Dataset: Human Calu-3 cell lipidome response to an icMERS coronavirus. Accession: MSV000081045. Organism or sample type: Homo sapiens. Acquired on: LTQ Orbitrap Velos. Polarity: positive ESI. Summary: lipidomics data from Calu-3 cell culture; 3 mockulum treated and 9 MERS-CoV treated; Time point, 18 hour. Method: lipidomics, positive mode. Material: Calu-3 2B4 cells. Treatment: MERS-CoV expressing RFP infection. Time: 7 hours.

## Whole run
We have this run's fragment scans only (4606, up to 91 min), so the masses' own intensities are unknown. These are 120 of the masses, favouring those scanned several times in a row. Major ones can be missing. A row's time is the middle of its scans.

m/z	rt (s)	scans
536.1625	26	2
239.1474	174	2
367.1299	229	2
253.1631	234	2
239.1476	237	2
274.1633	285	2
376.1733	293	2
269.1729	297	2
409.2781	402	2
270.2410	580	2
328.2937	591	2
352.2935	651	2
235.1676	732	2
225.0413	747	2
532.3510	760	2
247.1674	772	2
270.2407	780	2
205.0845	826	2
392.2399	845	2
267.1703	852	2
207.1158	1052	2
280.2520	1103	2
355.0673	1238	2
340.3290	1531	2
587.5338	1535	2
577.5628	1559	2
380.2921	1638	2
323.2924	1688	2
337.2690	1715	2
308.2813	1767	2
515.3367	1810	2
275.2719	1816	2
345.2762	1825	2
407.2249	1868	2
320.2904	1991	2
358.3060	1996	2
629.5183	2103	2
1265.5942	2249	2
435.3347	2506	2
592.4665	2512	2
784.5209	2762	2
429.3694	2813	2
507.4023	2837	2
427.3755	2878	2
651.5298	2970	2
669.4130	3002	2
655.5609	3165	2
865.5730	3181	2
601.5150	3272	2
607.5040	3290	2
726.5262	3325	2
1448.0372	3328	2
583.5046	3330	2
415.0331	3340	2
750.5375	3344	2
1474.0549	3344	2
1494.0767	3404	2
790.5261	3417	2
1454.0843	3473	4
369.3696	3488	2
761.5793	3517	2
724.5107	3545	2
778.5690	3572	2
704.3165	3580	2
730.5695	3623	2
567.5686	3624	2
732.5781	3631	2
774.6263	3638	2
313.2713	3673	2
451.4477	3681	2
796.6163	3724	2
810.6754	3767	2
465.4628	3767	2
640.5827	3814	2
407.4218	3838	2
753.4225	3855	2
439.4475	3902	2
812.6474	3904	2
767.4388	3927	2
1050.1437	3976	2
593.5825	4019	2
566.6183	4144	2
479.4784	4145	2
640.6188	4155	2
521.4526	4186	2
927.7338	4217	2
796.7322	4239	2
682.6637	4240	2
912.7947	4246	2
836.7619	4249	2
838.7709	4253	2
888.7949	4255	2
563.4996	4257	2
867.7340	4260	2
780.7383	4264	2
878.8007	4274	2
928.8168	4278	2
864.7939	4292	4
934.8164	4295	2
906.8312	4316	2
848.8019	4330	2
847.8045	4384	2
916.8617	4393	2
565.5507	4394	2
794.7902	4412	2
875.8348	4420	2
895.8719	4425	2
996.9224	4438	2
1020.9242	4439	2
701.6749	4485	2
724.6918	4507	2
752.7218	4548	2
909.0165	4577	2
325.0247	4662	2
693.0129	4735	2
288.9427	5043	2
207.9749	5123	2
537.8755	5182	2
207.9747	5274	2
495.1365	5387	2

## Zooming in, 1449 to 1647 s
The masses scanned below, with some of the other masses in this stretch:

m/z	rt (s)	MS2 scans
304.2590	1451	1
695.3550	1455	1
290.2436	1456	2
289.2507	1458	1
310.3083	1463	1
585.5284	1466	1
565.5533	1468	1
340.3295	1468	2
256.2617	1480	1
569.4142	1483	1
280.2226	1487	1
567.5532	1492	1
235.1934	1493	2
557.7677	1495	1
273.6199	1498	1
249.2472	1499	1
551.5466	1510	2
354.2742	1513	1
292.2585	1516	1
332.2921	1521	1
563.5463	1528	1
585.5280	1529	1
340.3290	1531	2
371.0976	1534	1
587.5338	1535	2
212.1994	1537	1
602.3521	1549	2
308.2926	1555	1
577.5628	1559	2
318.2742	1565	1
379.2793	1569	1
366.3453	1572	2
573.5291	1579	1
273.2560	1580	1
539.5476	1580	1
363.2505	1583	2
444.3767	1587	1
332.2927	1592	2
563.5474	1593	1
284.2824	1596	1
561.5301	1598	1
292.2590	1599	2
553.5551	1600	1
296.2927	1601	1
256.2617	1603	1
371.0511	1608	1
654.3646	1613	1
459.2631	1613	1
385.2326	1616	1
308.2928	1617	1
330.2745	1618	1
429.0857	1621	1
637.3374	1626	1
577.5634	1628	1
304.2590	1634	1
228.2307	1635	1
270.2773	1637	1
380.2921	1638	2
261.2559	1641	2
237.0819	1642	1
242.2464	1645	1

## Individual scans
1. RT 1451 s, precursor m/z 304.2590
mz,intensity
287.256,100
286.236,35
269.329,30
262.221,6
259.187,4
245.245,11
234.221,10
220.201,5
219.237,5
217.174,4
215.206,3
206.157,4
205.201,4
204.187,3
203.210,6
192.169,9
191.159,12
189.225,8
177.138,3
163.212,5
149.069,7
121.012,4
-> Best ion formula, uncertain: C18H35NNaO+. Another ion of the same compound would help confirm this.

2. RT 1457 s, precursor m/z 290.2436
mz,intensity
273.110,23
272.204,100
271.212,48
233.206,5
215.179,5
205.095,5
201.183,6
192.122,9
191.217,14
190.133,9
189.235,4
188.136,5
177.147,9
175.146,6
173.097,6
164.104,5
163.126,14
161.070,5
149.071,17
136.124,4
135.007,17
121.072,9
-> Best ion formula, uncertain: C17H33NNaO+. Another ion of the same compound would help confirm this. Much of the strong signal is not assigned to this ion.

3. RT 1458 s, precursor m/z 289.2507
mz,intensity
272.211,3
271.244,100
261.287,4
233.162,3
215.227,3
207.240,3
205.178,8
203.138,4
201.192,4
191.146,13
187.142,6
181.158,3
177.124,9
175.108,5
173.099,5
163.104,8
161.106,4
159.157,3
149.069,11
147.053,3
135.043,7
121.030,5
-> Best ion formula, uncertain: C20H33O+.

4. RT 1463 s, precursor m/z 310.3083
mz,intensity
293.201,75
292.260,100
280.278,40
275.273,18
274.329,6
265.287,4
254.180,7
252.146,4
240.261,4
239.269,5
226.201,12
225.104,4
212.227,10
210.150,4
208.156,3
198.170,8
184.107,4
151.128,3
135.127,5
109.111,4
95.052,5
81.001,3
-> Best ion formula, uncertain: C20H40NO+. Much of the strong signal is not assigned to this ion.

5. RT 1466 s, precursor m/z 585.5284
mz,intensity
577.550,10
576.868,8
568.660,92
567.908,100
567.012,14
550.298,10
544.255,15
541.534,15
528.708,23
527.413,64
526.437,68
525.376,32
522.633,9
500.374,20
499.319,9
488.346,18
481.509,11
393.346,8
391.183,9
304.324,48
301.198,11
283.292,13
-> Composition C36H70N2NaO2+; not identified further. Another ion of the same compound would help confirm this. Much of the strong signal is not assigned to this ion.

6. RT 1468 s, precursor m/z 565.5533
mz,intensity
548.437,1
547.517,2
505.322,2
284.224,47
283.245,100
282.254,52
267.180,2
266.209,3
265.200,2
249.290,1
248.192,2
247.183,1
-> Best ion formula, uncertain: C36H71N2O2+. What was isolated is the M+2 isotope of that ion.

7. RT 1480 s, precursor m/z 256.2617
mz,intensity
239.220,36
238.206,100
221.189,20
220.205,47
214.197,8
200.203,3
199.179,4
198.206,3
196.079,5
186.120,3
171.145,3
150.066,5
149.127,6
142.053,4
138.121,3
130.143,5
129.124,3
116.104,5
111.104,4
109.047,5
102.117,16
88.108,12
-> Best ion formula, uncertain: C16H34NO+. This scan alone may not settle the call. Much of the strong signal is not assigned to this ion.

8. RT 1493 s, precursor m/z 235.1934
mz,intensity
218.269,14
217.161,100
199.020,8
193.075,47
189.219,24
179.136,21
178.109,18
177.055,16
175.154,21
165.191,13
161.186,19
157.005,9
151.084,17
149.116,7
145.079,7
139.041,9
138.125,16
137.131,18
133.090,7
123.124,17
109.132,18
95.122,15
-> No confident formula. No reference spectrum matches.

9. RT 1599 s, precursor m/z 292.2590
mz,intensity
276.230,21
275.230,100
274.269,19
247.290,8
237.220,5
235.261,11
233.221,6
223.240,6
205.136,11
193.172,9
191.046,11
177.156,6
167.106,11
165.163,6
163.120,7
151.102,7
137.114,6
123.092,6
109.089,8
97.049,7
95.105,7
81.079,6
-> Best ion formula, uncertain: C17H35NNaO+. Another ion of the same compound would help confirm this.

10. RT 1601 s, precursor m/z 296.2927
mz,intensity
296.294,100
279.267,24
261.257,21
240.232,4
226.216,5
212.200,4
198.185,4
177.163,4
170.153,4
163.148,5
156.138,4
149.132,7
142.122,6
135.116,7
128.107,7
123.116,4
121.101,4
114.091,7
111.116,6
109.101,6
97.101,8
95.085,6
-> Tentatively the lipid FA 19:1 amide (C19H37NO, [M+H]+).
Assigned peaks: 95.085 C7H11+; 97.101 C7H13+; 109.101 C8H13+; 111.116 C8H15+; 114.091 C6H12NO+; 121.101 C9H13+; 123.116 C9H15+; 128.107 C7H14NO+; 135.116 C10H15+; 142.122 C8H16NO+; 149.132 C11H17+; 156.138 C9H18NO+; 170.153 C10H20NO+; 198.185 C12H24NO+ loss of C7H14; 212.200 C13H26NO+ loss of C6H12; 226.216 C14H28NO+ loss of C5H10; 240.232 C15H30NO+ loss of C4H8; 261.257 C19H33+ loss of H2O + NH3; 279.267 C19H35O+ loss of NH3; 296.294 C19H38NO+ (precursor)

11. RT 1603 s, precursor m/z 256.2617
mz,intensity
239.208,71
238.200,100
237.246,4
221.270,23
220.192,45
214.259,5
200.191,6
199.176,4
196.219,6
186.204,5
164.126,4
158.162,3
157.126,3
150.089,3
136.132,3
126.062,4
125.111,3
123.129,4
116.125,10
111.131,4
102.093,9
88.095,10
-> Best ion formula, uncertain: C16H34NO+. This scan alone may not settle the call. Much of the strong signal is not assigned to this ion.

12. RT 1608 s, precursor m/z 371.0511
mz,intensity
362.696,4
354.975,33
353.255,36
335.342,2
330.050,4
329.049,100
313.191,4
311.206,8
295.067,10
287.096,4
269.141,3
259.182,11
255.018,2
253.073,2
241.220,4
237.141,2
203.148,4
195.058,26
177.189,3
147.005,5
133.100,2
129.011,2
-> Likely metal adduct ion. This scan alone may not settle the call.

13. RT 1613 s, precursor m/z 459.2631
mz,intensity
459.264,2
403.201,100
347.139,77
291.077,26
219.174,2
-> Best ion formula, uncertain: C27H40O4P+.
Assigned peaks: 291.077 C15H16O4P+; 347.139 C19H24O4P+; 403.201 C23H32O4P+ loss of C4H8; 459.264 C27H40O4P+ (precursor)

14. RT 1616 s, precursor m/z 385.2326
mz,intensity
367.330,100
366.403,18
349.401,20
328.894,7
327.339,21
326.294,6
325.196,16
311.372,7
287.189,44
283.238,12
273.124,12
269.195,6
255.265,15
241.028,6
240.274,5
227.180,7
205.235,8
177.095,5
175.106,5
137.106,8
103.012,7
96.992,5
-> Best ion formula, uncertain: C22H34NaO4+. This scan alone may not settle the call.

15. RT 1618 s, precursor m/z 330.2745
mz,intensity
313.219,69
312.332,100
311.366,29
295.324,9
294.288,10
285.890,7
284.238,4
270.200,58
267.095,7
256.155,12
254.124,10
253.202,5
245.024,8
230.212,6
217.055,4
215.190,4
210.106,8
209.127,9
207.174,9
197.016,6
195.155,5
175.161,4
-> Composition C20H37NNaO+; not identified further. Another ion of the same compound would help confirm this.

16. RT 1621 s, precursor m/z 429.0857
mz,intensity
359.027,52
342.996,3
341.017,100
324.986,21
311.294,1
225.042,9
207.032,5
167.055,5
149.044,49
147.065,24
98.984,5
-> Likely siloxane background ion.

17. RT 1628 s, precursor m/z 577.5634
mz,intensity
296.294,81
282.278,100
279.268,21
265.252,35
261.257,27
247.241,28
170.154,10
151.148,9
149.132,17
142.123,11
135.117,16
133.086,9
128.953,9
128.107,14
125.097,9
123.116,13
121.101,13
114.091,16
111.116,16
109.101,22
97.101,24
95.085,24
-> Low-mass fragments fit 170.154 C10H20NO+, 151.148 C11H19+, 149.132 C11H17+, 135.117 C10H15+, 133.086 C6H13O3+, 128.107 C7H14NO+, 123.116 C9H15+, 121.101 C9H13+, 111.116 C8H15+, 109.101 C8H13+, 97.101 C7H13+, 95.085 C7H11+. Ranked ion formulas (unconfirmed): C37H73N2O2+, score 0.47. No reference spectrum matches.

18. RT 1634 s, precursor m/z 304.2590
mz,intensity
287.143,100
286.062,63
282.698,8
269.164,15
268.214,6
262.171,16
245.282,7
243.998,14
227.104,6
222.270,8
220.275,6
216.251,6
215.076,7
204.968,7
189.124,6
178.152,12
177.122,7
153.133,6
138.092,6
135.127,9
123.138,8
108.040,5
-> Best ion formula, uncertain: C18H35NNaO+. Another ion of the same compound would help confirm this.

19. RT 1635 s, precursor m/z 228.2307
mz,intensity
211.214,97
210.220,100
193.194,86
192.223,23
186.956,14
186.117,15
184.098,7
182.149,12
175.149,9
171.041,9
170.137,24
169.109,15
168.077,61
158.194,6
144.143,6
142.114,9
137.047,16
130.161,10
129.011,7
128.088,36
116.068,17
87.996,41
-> Best ion formula, uncertain: C14H30NO+. Much of the strong signal is not assigned to this ion.

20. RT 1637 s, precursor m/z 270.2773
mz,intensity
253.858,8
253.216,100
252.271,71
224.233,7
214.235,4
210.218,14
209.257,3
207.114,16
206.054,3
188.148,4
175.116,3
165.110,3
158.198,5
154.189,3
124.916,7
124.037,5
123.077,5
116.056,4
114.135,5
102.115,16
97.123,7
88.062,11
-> Best ion formula, uncertain: C17H36NO+. Much of the strong signal is not assigned to this ion.

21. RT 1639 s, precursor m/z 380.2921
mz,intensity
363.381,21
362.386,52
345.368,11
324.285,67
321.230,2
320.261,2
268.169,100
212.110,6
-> Composition C26H38NO+; not identified further. This scan alone may not settle the call.

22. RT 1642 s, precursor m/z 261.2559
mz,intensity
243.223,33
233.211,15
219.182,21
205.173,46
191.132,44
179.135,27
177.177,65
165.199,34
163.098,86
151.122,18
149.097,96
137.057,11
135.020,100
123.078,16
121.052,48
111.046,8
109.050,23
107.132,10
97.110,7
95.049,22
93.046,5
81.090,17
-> Composition C19H33+; not identified further. This scan alone may not settle the call. Much of the strong signal is not assigned to this ion.

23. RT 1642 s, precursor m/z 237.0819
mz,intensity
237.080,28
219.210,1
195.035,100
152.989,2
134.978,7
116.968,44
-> Likely inorganic or metal-containing ion.

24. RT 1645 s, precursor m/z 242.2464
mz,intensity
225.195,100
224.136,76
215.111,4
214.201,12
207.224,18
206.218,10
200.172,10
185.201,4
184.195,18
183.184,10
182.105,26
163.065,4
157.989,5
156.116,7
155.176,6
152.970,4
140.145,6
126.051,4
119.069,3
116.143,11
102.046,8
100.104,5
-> Composition C15H32NO+; not identified further. This scan alone may not settle the call. Much of the strong signal is not assigned to this ion.

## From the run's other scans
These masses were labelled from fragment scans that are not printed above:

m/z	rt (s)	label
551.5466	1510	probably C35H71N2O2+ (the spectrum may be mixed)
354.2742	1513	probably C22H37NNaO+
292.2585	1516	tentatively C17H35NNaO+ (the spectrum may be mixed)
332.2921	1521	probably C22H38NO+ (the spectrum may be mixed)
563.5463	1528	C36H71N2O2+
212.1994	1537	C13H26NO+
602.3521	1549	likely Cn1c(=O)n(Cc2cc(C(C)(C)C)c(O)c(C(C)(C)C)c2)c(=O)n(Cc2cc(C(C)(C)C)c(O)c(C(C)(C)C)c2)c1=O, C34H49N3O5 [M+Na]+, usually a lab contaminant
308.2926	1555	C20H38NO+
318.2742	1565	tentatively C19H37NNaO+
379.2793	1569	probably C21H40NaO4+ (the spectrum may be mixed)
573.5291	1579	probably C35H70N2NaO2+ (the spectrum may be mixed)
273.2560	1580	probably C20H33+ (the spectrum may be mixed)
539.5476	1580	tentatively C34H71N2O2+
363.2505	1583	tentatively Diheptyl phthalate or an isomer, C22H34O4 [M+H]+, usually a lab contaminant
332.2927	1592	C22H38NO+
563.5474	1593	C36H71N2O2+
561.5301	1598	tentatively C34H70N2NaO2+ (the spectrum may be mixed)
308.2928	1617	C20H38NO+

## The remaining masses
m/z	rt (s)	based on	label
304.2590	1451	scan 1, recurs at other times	tentatively C18H35NNaO+ (perhaps background, or a peak's tail)
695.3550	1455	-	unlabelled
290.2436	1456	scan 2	tentatively C17H33NNaO+ (the spectrum may be mixed)
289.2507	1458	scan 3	tentatively C20H33O+
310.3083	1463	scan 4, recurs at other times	tentatively C20H40NO+ (the spectrum may be mixed) (perhaps background, or a peak's tail)
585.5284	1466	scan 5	probably C36H70N2NaO2+ (the spectrum may be mixed)
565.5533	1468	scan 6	perhaps an isotope peak of C36H71N2O2+
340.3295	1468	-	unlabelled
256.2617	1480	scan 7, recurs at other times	tentatively C16H34NO+ (the spectrum may be mixed) (perhaps background, or a peak's tail)
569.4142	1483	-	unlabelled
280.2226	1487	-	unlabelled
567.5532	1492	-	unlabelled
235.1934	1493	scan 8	unlabelled
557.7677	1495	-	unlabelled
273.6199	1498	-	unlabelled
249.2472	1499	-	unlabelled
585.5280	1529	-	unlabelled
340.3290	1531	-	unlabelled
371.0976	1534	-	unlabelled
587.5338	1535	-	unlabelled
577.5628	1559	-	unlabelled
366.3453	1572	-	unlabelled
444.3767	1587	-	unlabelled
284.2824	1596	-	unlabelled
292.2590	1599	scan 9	tentatively C17H35NNaO+
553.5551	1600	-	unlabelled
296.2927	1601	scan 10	tentatively FA 19:1 amide, C19H37NO [M+H]+, usually a lab contaminant
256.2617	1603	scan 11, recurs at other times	tentatively C16H34NO+ (the spectrum may be mixed) (perhaps background, or a peak's tail)
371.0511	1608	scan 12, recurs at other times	probably a metal adduct ion (perhaps background, or a peak's tail)
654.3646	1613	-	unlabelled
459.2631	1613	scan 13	tentatively C27H40O4P+
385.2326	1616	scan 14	tentatively C22H34NaO4+
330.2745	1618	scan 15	probably C20H37NNaO+
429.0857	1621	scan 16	probably a siloxane background ion
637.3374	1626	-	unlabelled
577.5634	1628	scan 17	unlabelled
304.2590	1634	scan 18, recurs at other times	tentatively C18H35NNaO+ (perhaps background, or a peak's tail)
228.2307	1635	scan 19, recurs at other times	tentatively C14H30NO+ (the spectrum may be mixed) (perhaps background, or a peak's tail)
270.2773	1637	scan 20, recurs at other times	tentatively C17H36NO+ (the spectrum may be mixed) (perhaps background, or a peak's tail)
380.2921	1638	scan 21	probably C26H38NO+
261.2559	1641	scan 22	probably C19H33+ (the spectrum may be mixed)
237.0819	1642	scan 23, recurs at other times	probably an inorganic or metal-containing ion (perhaps background, or a peak's tail)
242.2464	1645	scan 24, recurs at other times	probably C15H32NO+ (the spectrum may be mixed) (perhaps background, or a peak's tail)